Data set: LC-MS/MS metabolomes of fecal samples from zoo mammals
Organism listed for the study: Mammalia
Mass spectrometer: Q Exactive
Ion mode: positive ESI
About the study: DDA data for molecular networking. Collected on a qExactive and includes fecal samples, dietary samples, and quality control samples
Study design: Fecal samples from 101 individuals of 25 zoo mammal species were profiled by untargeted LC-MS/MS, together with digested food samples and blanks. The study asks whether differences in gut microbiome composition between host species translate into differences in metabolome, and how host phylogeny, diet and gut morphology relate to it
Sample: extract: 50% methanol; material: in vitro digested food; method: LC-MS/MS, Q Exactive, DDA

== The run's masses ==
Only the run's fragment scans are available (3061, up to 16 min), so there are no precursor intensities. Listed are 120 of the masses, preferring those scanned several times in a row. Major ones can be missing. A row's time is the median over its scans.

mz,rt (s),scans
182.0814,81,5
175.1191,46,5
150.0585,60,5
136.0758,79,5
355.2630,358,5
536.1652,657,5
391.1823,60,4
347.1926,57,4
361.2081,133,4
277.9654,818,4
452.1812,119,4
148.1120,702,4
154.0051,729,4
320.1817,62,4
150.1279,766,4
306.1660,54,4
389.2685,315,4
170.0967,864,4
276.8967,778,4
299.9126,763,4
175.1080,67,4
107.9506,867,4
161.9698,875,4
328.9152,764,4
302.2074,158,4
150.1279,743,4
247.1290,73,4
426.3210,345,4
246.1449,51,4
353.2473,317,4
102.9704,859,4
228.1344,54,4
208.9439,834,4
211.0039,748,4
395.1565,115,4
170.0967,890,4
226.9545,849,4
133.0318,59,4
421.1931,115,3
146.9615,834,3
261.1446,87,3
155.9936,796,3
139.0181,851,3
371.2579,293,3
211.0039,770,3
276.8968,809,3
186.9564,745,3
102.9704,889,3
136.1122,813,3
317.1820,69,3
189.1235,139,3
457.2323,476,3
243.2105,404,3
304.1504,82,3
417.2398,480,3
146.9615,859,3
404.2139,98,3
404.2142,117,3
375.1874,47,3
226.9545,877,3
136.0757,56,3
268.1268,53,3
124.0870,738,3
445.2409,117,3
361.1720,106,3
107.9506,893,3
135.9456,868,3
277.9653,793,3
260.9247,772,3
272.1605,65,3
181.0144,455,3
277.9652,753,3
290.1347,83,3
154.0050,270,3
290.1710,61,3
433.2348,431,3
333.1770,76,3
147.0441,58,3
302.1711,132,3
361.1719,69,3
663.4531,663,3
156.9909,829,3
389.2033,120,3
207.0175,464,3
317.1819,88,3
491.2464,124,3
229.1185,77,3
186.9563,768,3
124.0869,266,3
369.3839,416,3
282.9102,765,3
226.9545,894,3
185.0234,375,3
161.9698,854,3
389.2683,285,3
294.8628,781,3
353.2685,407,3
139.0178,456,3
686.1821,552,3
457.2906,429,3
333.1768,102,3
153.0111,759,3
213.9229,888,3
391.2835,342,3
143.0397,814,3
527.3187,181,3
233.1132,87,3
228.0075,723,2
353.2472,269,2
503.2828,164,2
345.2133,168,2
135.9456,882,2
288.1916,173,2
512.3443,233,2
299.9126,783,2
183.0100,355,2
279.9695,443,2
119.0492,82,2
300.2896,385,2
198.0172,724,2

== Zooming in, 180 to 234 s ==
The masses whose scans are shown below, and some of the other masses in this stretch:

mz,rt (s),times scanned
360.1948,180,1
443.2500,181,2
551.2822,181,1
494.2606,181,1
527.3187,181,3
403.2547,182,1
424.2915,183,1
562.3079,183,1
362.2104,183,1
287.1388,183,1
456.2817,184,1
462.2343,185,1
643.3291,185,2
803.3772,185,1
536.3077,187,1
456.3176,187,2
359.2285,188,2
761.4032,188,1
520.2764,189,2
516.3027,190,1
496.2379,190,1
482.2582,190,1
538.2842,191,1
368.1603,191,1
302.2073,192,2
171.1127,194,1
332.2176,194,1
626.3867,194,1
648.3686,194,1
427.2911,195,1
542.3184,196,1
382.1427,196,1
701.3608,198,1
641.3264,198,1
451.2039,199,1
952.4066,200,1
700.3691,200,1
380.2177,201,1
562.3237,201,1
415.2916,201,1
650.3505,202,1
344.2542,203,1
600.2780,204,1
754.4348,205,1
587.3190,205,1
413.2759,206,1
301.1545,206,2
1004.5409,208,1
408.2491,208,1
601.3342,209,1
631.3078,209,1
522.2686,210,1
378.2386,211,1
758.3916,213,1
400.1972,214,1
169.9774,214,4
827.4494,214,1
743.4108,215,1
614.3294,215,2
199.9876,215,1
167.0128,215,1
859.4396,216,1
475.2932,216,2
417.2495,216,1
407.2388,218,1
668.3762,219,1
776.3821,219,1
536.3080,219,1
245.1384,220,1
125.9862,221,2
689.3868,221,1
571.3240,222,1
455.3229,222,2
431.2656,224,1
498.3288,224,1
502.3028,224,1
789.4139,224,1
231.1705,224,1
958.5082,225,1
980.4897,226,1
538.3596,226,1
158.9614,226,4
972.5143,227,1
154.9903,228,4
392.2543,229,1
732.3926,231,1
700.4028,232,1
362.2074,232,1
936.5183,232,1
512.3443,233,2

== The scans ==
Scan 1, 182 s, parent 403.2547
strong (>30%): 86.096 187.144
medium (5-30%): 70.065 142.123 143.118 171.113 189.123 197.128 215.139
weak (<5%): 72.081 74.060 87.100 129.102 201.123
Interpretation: Ion C18H35N4O6+, likely [M+H]+ of C18H34N4O6; structure open. Likely class: Polypeptides.
Assigned peaks: 70.065 = C4H8N+; 86.096 = C5H12N+; 142.123 = C8H16NO+; 143.118 = C7H15N2O+; 171.113 = C8H15N2O2+; 187.144 = C9H19N2O2+; 189.123 = C8H17N2O3+; 197.128 = C10H17N2O2+; 215.139 = C10H19N2O3+

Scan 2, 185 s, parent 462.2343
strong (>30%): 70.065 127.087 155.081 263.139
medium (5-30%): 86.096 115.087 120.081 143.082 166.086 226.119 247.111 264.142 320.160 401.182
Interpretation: Ion C22H32N5O6+, likely [M+H]+ of C22H31N5O6; structure open.
Structure candidates for C22H31N5O6 [M+H]+, most likely first: CC(N)C(=O)NC(C)C(=O)NCC(=O)N1CCCC1C(=O)NC(Cc1ccccc1)C(=O)O (in silico): 22%; something else: 78%
Assigned peaks: 70.065 = C4H8N+; 86.096 = C5H12N+; 115.087 = C5H11N2O+; 120.081 = C8H10N+; 127.087 = C6H11N2O+; 143.082 = C6H11N2O2+; 155.081 = C7H11N2O2+; 166.086 = C9H12NO2+; 226.119 = C10H16N3O3+; 247.111 = C18H15O+; 263.139 = C14H19N2O3+; 320.160 = C16H22N3O4+; 401.182 = C20H25N4O5+

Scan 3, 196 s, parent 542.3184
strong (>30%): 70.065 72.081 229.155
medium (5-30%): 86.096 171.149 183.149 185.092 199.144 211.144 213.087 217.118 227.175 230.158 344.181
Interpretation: Ion C25H44N5O8+, likely [M+H]+ of C25H43N5O8; structure open.
Assigned peaks: 70.065 = C4H8N+; 72.081 = C4H10N+; 86.096 = C5H12N+; 171.149 = C9H19N2O+; 183.149 = C10H19N2O+; 185.092 = C8H13N2O3+; 199.144 = C10H19N2O2+; 211.144 = C11H19N2O2+; 213.087 = C9H13N2O4+; 217.118 = C9H17N2O4+; 227.175 = C12H23N2O2+; 229.155 = C11H21N2O3+; 344.181 = C15H26N3O6+

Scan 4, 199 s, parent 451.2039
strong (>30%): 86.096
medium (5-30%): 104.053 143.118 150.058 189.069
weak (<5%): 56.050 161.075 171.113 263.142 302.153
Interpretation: Ion C18H35N4O5S2+, likely [M+H]+ of C18H34N4O5S2; structure open. Likely class: Polypeptides.
Structure candidates for C18H34N4O5S2 [M+H]+, most likely first: CCC(C)C(NC(=O)CNC(=O)C(N)CCSC)C(=O)NC(CCSC)C(=O)O (in silico): 12%; CSCCC(N)C(=O)NCC(=O)NC(CC(C)C)C(=O)NC(CCSC)C(=O)O (in silico): 3%; something else: 85%
Assigned peaks: 86.096 = C5H12N+; 104.053 = C4H10NS+; 143.118 = C7H15N2O+; 150.058 = C5H12NO2S+; 171.113 = C8H15N2O2+

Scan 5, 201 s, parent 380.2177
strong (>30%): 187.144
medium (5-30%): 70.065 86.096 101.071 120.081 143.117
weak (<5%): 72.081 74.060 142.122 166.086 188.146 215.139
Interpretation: Ion C19H30N3O5+, likely [M+H]+ of C19H29N3O5; structure open.
Structure candidates for C19H29N3O5 [M+H]+, most likely first: Thr-Ile-Phe, CCC(C)C(NC(=O)C(N)C(C)O)C(=O)NC(Cc1ccccc1)C(=O)O: 44%; Thr-Leu-Phe, CC(C)CC(NC(=O)C(N)C(C)O)C(=O)NC(Cc1ccccc1)C(=O)O: 7%; something else: 49%
Assigned peaks: 70.065 = C4H8N+; 86.096 = C5H12N+; 101.071 = C4H9N2O+; 120.081 = C8H10N+; 143.117 = C7H15N2O+; 187.144 = C9H19N2O2+; 215.139 = C10H19N2O3+

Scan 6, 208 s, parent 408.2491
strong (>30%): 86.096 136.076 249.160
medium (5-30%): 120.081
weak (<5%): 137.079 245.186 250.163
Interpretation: Tentatively Tyr-Leu-Ile, CCC(C)C(NC(=O)C(CC(C)C)NC(=O)C(N)Cc1ccc(O)cc1)C(=O)O or a related isomer (C21H33N3O5, [M+H]+).
Structure candidates for C21H33N3O5 [M+H]+, most likely first: Tyr-Leu-Leu, CC(C)CC(NC(=O)C(CC(C)C)NC(=O)C(N)Cc1ccc(O)cc1)C(=O)O: 4%; Tyr-Leu-Ile, CCC(C)C(NC(=O)C(CC(C)C)NC(=O)C(N)Cc1ccc(O)cc1)C(=O)O: 4%; Neurotensin 11-13, CCC(C)C(NC(=O)C(N)Cc1ccc(O)cc1)C(=O)NC(CC(C)C)C(=O)O: 3%; Leu-Tyr-Ile, CCC(C)C(NC(=O)C(Cc1ccc(O)cc1)NC(=O)C(N)CC(C)C)C(=O)O: 3%; something else: 86%
Assigned peaks: 86.096 = C5H12N+; 120.081 = C8H10N+; 136.076 = C8H10NO+; 249.160 = C14H21N2O2+

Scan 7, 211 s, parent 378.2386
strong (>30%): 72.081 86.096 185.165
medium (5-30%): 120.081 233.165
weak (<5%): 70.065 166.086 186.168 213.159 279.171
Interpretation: Ion C20H32N3O4+, likely [M+H]+ of C20H31N3O4; structure open.
Structure candidates for C20H31N3O4 [M+H]+, most likely first: Val-Leu-Phe, CC(C)CC(NC(=O)C(N)C(C)C)C(=O)NC(Cc1ccccc1)C(=O)O: 19%; Val-Ile-Phe, CCC(C)C(NC(=O)C(N)C(C)C)C(=O)NC(Cc1ccccc1)C(=O)O: 8%; something else: 73%
Assigned peaks: 70.065 = C4H8N+; 72.081 = C4H10N+; 86.096 = C5H12N+; 120.081 = C8H10N+; 166.086 = C9H12NO2+; 185.165 = C10H21N2O+; 213.159 = C11H21N2O2+; 233.165 = C14H21N2O+

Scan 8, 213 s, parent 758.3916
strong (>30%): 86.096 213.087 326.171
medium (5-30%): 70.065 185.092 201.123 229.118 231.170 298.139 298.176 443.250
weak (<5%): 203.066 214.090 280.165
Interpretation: Ion C33H56N7O13+, likely [M+H]+ of C33H55N7O13; structure open.
Assigned peaks: 70.065 = C4H8N+; 86.096 = C5H12N+; 185.092 = C8H13N2O3+; 201.123 = C9H17N2O3+; 203.066 = C7H11N2O5+; 213.087 = C9H13N2O4+; 229.118 = C10H17N2O4+; 231.170 = C11H23N2O3+; 298.139 = C13H20N3O5+; 298.176 = C14H24N3O4+; 326.171 = C15H24N3O5+; 443.250 = C20H35N4O7+

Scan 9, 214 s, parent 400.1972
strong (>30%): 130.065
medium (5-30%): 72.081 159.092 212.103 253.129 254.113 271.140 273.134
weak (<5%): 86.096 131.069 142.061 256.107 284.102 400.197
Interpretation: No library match. Candidate ion formulas, none certain: C20H26N5O4+ 0.23. By mass alone: 159.092 C10H11N2+, 130.065 C9H8N+, 72.081 C4H10N+. Often a marker: 130.065 (indole methylene); isomers are possible.

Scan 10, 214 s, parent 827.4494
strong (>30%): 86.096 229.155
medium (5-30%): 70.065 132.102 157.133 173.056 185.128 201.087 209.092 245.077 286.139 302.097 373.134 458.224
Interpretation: Tentative composition C37H63N8O13+.
Assigned peaks: 70.065 = C4H8N+; 86.096 = C5H12N+; 132.102 = C6H14NO2+; 157.133 = C8H17N2O+; 173.056 = C6H9N2O4+; 185.128 = C9H17N2O2+; 201.087 = C8H13N2O4+; 209.092 = C10H13N2O3+; 229.155 = C11H21N2O3+; 245.077 = C9H13N2O6+; 286.139 = C12H20N3O5+

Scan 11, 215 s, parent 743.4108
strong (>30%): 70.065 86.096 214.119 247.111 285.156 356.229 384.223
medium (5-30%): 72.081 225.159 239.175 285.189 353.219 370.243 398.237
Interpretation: Tentative composition C36H55N8O9+. This scan alone may not settle the call.
Assigned peaks: 70.065 = C4H8N+; 72.081 = C4H10N+; 86.096 = C5H12N+; 214.119 = C9H16N3O3+; 225.159 = C12H21N2O2+; 239.175 = C13H23N2O2+; 285.156 = C12H21N4O4+; 285.189 = C8H25N6O5+; 356.229 = C16H30N5O4+; 370.243 = C16H36NO8+; 384.223 = C16H34NO9+

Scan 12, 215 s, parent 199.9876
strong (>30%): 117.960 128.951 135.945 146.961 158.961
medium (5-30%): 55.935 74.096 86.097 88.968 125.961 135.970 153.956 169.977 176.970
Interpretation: Likely inorganic or metal-containing ion.

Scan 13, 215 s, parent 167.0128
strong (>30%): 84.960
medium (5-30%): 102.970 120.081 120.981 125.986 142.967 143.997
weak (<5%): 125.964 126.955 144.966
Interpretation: Likely inorganic or metal-containing ion.

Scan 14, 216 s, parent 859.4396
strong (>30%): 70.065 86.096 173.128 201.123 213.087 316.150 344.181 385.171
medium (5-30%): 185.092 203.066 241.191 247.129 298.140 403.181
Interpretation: Ion C37H63N8O15+, likely [M+H]+ of C37H62N8O15; structure open.
Assigned peaks: 70.065 = C4H8N+; 86.096 = C5H12N+; 173.128 = C8H17N2O2+; 185.092 = C8H13N2O3+; 201.123 = C9H17N2O3+; 203.066 = C7H11N2O5+; 213.087 = C9H13N2O4+; 241.191 = C13H25N2O2+; 247.129 = C10H19N2O5+; 298.140 = C13H20N3O5+; 316.150 = C13H22N3O6+; 344.181 = C15H26N3O6+

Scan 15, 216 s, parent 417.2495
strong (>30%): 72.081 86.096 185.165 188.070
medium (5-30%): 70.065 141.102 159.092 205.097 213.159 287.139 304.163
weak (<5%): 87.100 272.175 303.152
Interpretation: Tentatively CCC(C)C(N)C(=O)NC(C(=O)NC(Cc1c[nH]c2ccccc12)C(=O)O)C(C)C or a related isomer (C22H32N4O4, [M+H]+). Likely class: Polypeptides.
Structure candidates for C22H32N4O4 [M+H]+, most likely first: CCC(C)C(N)C(=O)NC(C(=O)NC(Cc1c[nH]c2ccccc12)C(=O)O)C(C)C: 15%; CCC(C)C(NC(=O)C(N)C(C)C)C(=O)NC(Cc1c[nH]c2ccccc12)C(=O)O: 8%; CC(C)CC(N)C(=O)NC(C(=O)NC(Cc1c[nH]c2ccccc12)C(=O)O)C(C)C: 8%; something else: 69%
Assigned peaks: 70.065 = C4H8N+; 72.081 = C4H10N+; 86.096 = C5H12N+; 141.102 = C7H13N2O+; 159.092 = C10H11N2+; 185.165 = C10H21N2O+; 188.070 = C11H10NO2+; 205.097 = C11H13N2O2+; 213.159 = C11H21N2O2+; 272.175 = C16H22N3O+; 287.139 = C16H19N2O3+

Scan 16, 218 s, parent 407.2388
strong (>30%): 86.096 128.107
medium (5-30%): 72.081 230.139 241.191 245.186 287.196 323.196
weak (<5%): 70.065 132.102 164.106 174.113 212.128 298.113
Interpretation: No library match. Candidate ion formulas, none certain: C18H35N2O8+ 0.83. Under C18H35N2O8+: fragments: 323.196 C17H27N2O4+, 287.196 C14H27N2O4+, 245.186 C12H25N2O3+, 241.191 C13H25N2O2+, 230.139 C11H20NO4+, 174.113 C8H16NO3+, 164.106 C10H14NO+, 128.107 C7H14NO+, 86.096 C5H12N+, 72.081 C4H10N+.

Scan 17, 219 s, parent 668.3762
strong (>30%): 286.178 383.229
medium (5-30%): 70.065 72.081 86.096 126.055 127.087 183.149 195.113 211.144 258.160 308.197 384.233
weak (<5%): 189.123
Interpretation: Tentative composition C34H50N7O7+.
Assigned peaks: 70.065 = C4H8N+; 72.081 = C4H10N+; 86.096 = C5H12N+; 126.055 = C6H8NO2+; 127.087 = C6H11N2O+; 183.149 = C10H19N2O+; 189.123 = C8H17N2O3+; 195.113 = C10H15N2O2+; 211.144 = C11H19N2O2+; 258.160 = C15H20N3O+; 286.178 = C14H20N7+; 308.197 = C16H26N3O3+; 383.229 = C18H31N4O5+

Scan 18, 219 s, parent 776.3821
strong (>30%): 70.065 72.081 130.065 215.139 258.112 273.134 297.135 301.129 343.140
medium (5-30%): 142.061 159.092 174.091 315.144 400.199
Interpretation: Tentative composition C36H54N7O12+.
Assigned peaks: 70.065 = C4H8N+; 72.081 = C4H10N+; 130.065 = C9H8N+; 142.061 = C5H8N3O2+; 159.092 = C10H11N2+; 174.091 = C11H12NO+; 215.139 = C10H19N2O3+; 258.112 = C15H16NO3+; 273.134 = C14H17N4O2+; 297.135 = C16H17N4O2+; 343.140 = C17H19N4O4+

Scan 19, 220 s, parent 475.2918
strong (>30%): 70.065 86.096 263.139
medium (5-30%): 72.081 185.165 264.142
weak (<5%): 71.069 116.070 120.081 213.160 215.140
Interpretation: Ion C25H39N4O5+, likely [M+H]+ of C25H38N4O5; structure open. Likely class: Polypeptides. This scan alone may not settle the call.
Structure candidates for C25H38N4O5 [M+H]+, most likely first: CCC(C)C(NC(=O)C1CCCN1C(=O)C(Cc1ccccc1)NC(=O)C(N)C(C)C)C(=O)O (in silico): 11%; CC(C)CC(NC(=O)C1CCCN1C(=O)C(Cc1ccccc1)NC(=O)C(N)C(C)C)C(=O)O (in silico): 4%; something else: 85%
Assigned peaks: 70.065 = C4H8N+; 72.081 = C4H10N+; 86.096 = C5H12N+; 185.165 = C10H21N2O+; 263.139 = C14H19N2O3+

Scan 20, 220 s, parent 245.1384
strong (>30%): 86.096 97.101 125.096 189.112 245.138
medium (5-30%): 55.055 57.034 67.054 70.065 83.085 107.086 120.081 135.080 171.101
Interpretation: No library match. Formula: undetermined. Mass differences fit C6H10O5 to 83.085. By mass alone: 171.101 C9H15O3+, 125.096 C8H13O+, 120.081 C8H10N+, 107.086 C8H11+, 97.101 C7H13+, 86.096 C5H12N+, 83.085 C6H11+, 70.065 C4H8N+, 67.054 C5H7+, 57.034 C3H5O+, 55.055 C4H7+. Often a marker: 120.081 (phenylalanine immonium), 86.096 (leucine or isoleucine immonium), 70.065 (proline immonium); isomers are possible.

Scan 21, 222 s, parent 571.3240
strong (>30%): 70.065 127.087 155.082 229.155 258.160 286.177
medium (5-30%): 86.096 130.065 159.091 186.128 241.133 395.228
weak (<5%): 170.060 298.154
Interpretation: Tentative composition C29H43N6O6+. This ion alone may not settle the call.
Assigned peaks: 70.065 = C4H8N+; 86.096 = C5H12N+; 127.087 = C6H11N2O+; 130.065 = C9H8N+; 155.082 = C7H11N2O2+; 159.091 = C10H11N2+; 170.060 = C11H8NO+; 186.128 = C13H16N+; 229.155 = C11H21N2O3+; 241.133 = C15H17N2O+; 258.160 = C15H20N3O+; 286.177 = C13H24N3O4+; 298.154 = C17H20N3O2+

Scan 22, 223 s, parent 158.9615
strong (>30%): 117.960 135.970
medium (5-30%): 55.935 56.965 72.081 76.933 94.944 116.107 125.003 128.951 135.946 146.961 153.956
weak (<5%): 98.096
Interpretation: Likely salt cluster ion.

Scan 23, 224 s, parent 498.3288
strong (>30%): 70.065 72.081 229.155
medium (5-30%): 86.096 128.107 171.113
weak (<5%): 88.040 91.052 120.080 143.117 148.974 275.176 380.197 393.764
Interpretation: Tentatively CCC(C)C(N)C(=O)NC(C(=O)N1CCCC1C(=O)NC(C(=O)NC(C)C(=O)O)C(C)C)C(C)C or a related isomer (C24H43N5O6, [M+H]+). Likely class: Polypeptides.
Assigned peaks: 70.065 = C4H8N+; 72.081 = C4H10N+; 86.096 = C5H12N+; 128.107 = C7H14NO+; 171.113 = C8H15N2O2+; 229.155 = C11H21N2O3+

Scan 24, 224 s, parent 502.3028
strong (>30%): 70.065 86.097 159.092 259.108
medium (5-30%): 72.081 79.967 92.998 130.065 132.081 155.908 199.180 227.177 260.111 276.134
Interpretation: Tentative composition C26H40N5O5+.
Assigned peaks: 70.065 = C4H8N+; 72.081 = C4H10N+; 86.097 = C5H12N+; 130.065 = C9H8N+; 132.081 = C9H10N+; 159.092 = C10H11N2+; 199.180 = C11H23N2O+; 259.108 = C14H15N2O3+; 276.134 = C14H18N3O3+

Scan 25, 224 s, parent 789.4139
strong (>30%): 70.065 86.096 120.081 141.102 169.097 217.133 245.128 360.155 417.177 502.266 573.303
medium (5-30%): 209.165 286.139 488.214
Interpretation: Tentative composition C37H57N8O11+.
Assigned peaks: 70.065 = C4H8N+; 86.096 = C5H12N+; 120.081 = C8H10N+; 141.102 = C7H13N2O+; 169.097 = C8H13N2O2+; 209.165 = C12H21N2O+; 217.133 = C13H17N2O+; 245.128 = C14H17N2O2+; 286.139 = C12H20N3O5+; 360.155 = C18H22N3O5+

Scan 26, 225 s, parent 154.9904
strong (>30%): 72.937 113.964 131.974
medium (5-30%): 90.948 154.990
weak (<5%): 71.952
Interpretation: Likely inorganic or metal-containing ion.

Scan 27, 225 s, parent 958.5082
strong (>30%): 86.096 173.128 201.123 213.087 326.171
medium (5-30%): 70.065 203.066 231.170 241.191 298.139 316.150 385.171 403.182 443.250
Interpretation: Tentative composition C42H72N9O16+.
Assigned peaks: 70.065 = C4H8N+; 86.096 = C5H12N+; 173.128 = C8H17N2O2+; 201.123 = C9H17N2O3+; 203.066 = C7H11N2O5+; 213.087 = C9H13N2O4+; 231.170 = C11H23N2O3+; 241.191 = C13H25N2O2+; 298.139 = C13H20N3O5+; 316.150 = C13H22N3O6+; 326.171 = C15H24N3O5+

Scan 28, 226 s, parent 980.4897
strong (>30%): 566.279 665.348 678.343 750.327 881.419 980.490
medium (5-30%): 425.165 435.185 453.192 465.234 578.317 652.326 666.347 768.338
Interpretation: Tentative composition C42H71N9NaO16+.

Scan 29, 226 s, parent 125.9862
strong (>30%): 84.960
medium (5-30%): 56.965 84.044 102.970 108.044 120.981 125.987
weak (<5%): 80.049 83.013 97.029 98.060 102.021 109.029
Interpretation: Likely calcium adduct ion: CaC3H4NO2+.

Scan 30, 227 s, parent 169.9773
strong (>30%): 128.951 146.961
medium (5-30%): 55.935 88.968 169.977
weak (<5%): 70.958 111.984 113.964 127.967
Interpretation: Likely inorganic or metal-containing ion.

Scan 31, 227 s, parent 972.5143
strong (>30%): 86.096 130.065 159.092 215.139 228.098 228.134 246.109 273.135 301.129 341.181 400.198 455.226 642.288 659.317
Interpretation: Tentative composition C45H70N11O13+.
Assigned peaks: 86.096 = C5H12N+; 130.065 = C9H8N+; 159.092 = C10H11N2+; 215.139 = C10H19N2O3+; 228.098 = C9H14N3O4+; 228.134 = C10H18N3O3+; 246.109 = C9H16N3O5+; 273.135 = C14H17N4O2+; 341.181 = C14H29O9+

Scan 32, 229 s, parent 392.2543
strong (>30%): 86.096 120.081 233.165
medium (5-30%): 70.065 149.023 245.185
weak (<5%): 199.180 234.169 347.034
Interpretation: Tentatively Phe-Leu-Ile, CCC(C)C(NC(=O)C(CC(C)C)NC(=O)C(N)Cc1ccccc1)C(=O)O or a related isomer (C21H33N3O4, [M+H]+). Likely class: Polypeptides.
Assigned peaks: 70.065 = C4H8N+; 86.096 = C5H12N+; 120.081 = C8H10N+; 149.023 = C8H5O3+; 233.165 = C14H21N2O+; 245.185 = C12H25N2O3+

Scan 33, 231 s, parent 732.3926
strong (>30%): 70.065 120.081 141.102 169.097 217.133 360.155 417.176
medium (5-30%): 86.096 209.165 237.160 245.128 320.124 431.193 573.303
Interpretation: Tentatively CCC(C)C(NC(=O)CNC(=O)C(CC(=O)O)NC(=O)C(Cc1ccccc1)NC(=O)C1CCCN1C(=O)C(C)N)C(=O)NC(CC(C)C)C(=O)O or a related isomer (C35H53N7O10, [M+H]+). Likely class: Polypeptides.
Structure candidates for C35H53N7O10 [M+H]+, most likely first: CCC(C)C(NC(=O)CNC(=O)C(CC(=O)O)NC(=O)C(Cc1ccccc1)NC(=O)C1CCCN1C(=O)C(C)N)C(=O)NC(CC(C)C)C(=O)O: 23%; something else: 77%
Assigned peaks: 70.065 = C4H8N+; 86.096 = C5H12N+; 120.081 = C8H10N+; 141.102 = C7H13N2O+; 169.097 = C8H13N2O2+; 209.165 = C12H21N2O+; 217.133 = C13H17N2O+; 237.160 = C13H21N2O2+; 245.128 = C14H17N2O2+; 320.124 = C15H18N3O5+; 360.155 = C18H22N3O5+; 431.193 = C21H27N4O6+; 573.303 = C28H41N6O7+

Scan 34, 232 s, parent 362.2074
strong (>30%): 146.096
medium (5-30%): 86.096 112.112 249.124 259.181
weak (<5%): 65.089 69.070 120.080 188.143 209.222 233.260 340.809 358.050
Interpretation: Ion C19H28N3O4+, likely [M+H]+ of C19H27N3O4; structure open. Likely class: Carboxylic acids and derivatives.
Assigned peaks: 86.096 = C5H12N+; 112.112 = C7H14N+; 120.080 = C8H10N+; 146.096 = C10H12N+; 249.124 = C13H17N2O3+; 259.181 = C16H23N2O+

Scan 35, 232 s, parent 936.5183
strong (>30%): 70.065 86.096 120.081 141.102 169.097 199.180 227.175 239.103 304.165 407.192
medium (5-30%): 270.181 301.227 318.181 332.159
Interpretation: Tentative composition C47H70N9O11+.
Assigned peaks: 70.065 = C4H8N+; 86.096 = C5H12N+; 120.081 = C8H10N+; 141.102 = C7H13N2O+; 169.097 = C8H13N2O2+; 199.180 = C11H23N2O+; 227.175 = C12H23N2O2+; 239.103 = C11H15N2O4+; 270.181 = C13H24N3O3+; 301.227 = C19H29N2O+; 304.165 = C16H22N3O3+; 318.181 = C17H24N3O3+; 332.159 = C15H20N6O3+•

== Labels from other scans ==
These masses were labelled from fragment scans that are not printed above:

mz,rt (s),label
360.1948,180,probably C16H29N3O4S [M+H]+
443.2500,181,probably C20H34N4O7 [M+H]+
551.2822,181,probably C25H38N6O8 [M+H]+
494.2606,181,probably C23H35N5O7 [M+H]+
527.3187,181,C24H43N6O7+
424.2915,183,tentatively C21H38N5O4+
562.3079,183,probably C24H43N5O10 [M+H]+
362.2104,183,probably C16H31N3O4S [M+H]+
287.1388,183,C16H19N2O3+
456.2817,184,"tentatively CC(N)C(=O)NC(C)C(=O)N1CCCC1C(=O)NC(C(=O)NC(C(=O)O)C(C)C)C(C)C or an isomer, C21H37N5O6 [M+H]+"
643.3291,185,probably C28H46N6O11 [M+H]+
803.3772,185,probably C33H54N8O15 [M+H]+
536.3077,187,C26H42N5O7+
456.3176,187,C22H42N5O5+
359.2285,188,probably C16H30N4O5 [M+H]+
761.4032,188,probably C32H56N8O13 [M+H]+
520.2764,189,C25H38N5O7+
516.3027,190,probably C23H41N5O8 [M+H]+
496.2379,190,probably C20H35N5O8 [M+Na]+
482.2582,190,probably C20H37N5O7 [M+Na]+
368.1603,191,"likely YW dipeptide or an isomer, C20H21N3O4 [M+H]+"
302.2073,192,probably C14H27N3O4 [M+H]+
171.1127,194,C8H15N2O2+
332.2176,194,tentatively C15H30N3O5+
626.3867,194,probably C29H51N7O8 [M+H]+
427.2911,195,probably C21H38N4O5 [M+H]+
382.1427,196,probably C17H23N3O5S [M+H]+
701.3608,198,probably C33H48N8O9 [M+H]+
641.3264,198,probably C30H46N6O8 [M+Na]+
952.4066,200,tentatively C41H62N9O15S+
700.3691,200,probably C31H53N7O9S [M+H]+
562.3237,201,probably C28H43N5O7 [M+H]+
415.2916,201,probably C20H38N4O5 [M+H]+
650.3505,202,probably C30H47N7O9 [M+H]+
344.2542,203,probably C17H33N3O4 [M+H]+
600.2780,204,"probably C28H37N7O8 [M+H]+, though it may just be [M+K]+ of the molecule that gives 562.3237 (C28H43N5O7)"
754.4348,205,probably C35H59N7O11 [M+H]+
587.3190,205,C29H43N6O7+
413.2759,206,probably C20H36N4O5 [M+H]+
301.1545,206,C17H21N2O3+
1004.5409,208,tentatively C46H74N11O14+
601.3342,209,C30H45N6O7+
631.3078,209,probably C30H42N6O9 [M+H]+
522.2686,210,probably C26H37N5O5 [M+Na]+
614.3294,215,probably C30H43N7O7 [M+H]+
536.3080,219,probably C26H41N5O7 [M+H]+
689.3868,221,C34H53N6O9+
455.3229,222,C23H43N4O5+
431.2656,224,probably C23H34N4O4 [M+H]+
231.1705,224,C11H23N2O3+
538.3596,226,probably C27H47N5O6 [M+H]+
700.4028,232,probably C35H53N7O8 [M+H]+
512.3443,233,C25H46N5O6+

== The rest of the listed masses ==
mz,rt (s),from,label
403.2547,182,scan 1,probably C18H34N4O6 [M+H]+
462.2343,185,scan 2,probably C22H31N5O6 [M+H]+
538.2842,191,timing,probably [M+Na]+ of the molecule that gives 516.3027 (C23H41N5O8)
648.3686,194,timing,probably [M+Na]+ of the molecule that gives 626.3867 (C29H51N7O8)
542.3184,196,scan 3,probably C25H43N5O8 [M+H]+
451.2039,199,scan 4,probably C18H34N4O5S2 [M+H]+
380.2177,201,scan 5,probably C19H29N3O5 [M+H]+
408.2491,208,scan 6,"tentatively Tyr-Leu-Ile or an isomer, C21H33N3O5 [M+H]+"
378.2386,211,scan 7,probably C20H31N3O4 [M+H]+
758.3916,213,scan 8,probably C33H55N7O13 [M+H]+
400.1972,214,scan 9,unassigned
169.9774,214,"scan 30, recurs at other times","probably an inorganic or metal-containing ion (perhaps background, or a peak's tail)"
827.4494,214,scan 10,tentatively C37H63N8O13+
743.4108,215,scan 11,tentatively C36H55N8O9+
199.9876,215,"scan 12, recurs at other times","probably an inorganic or metal-containing ion (perhaps background, or a peak's tail)"
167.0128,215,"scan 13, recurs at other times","probably an inorganic or metal-containing ion (perhaps background, or a peak's tail)"
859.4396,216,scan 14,probably C37H62N8O15 [M+H]+
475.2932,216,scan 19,probably C25H38N4O5 [M+H]+
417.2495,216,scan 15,"tentatively CCC(C)C(N)C(=O)NC(C(=O)NC(Cc1c[nH]c2ccccc12)C(=O)O)C(C)C or an isomer, C22H32N4O4 [M+H]+"
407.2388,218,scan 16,unassigned
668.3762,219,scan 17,tentatively C34H50N7O7+
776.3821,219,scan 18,tentatively C36H54N7O12+
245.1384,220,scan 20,unassigned
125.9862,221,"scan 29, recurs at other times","probably a calcium adduct ion (perhaps background, or a peak's tail)"
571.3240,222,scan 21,tentatively C29H43N6O6+
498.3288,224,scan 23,"tentatively CCC(C)C(N)C(=O)NC(C(=O)N1CCCC1C(=O)NC(C(=O)NC(C)C(=O)O)C(C)C)C(C)C or an isomer, C24H43N5O6 [M+H]+"
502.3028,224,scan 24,tentatively C26H40N5O5+
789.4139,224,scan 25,tentatively C37H57N8O11+
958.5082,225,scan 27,tentatively C42H72N9O16+
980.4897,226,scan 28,tentatively C42H71N9NaO16+
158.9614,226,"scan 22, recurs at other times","probably a salt cluster ion (perhaps background, or a peak's tail)"
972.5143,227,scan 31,tentatively C45H70N11O13+
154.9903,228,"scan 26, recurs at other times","probably an inorganic or metal-containing ion (perhaps background, or a peak's tail)"
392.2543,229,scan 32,"tentatively Phe-Leu-Ile or an isomer, C21H33N3O4 [M+H]+"
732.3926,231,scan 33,"tentatively CCC(C)C(NC(=O)CNC(=O)C(CC(=O)O)NC(=O)C(Cc1ccccc1)NC(=O)C1CCCN1C(=O)C(C)N)C(=O)NC(CC(C)C)C(=O)O or an isomer, C35H53N7O10 [M+H]+"
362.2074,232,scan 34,probably C19H27N3O4 [M+H]+
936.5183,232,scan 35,tentatively C47H70N9O11+

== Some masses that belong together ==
- At 190 s, 2 masses probably come from one molecule, C23H41N5O8: 516.3027 [M+H]+ and 538.2842 [M+Na]+.
- At 194 s, 2 masses probably come from one molecule, C29H51N7O8: 626.3867 [M+H]+ and 648.3686 [M+Na]+.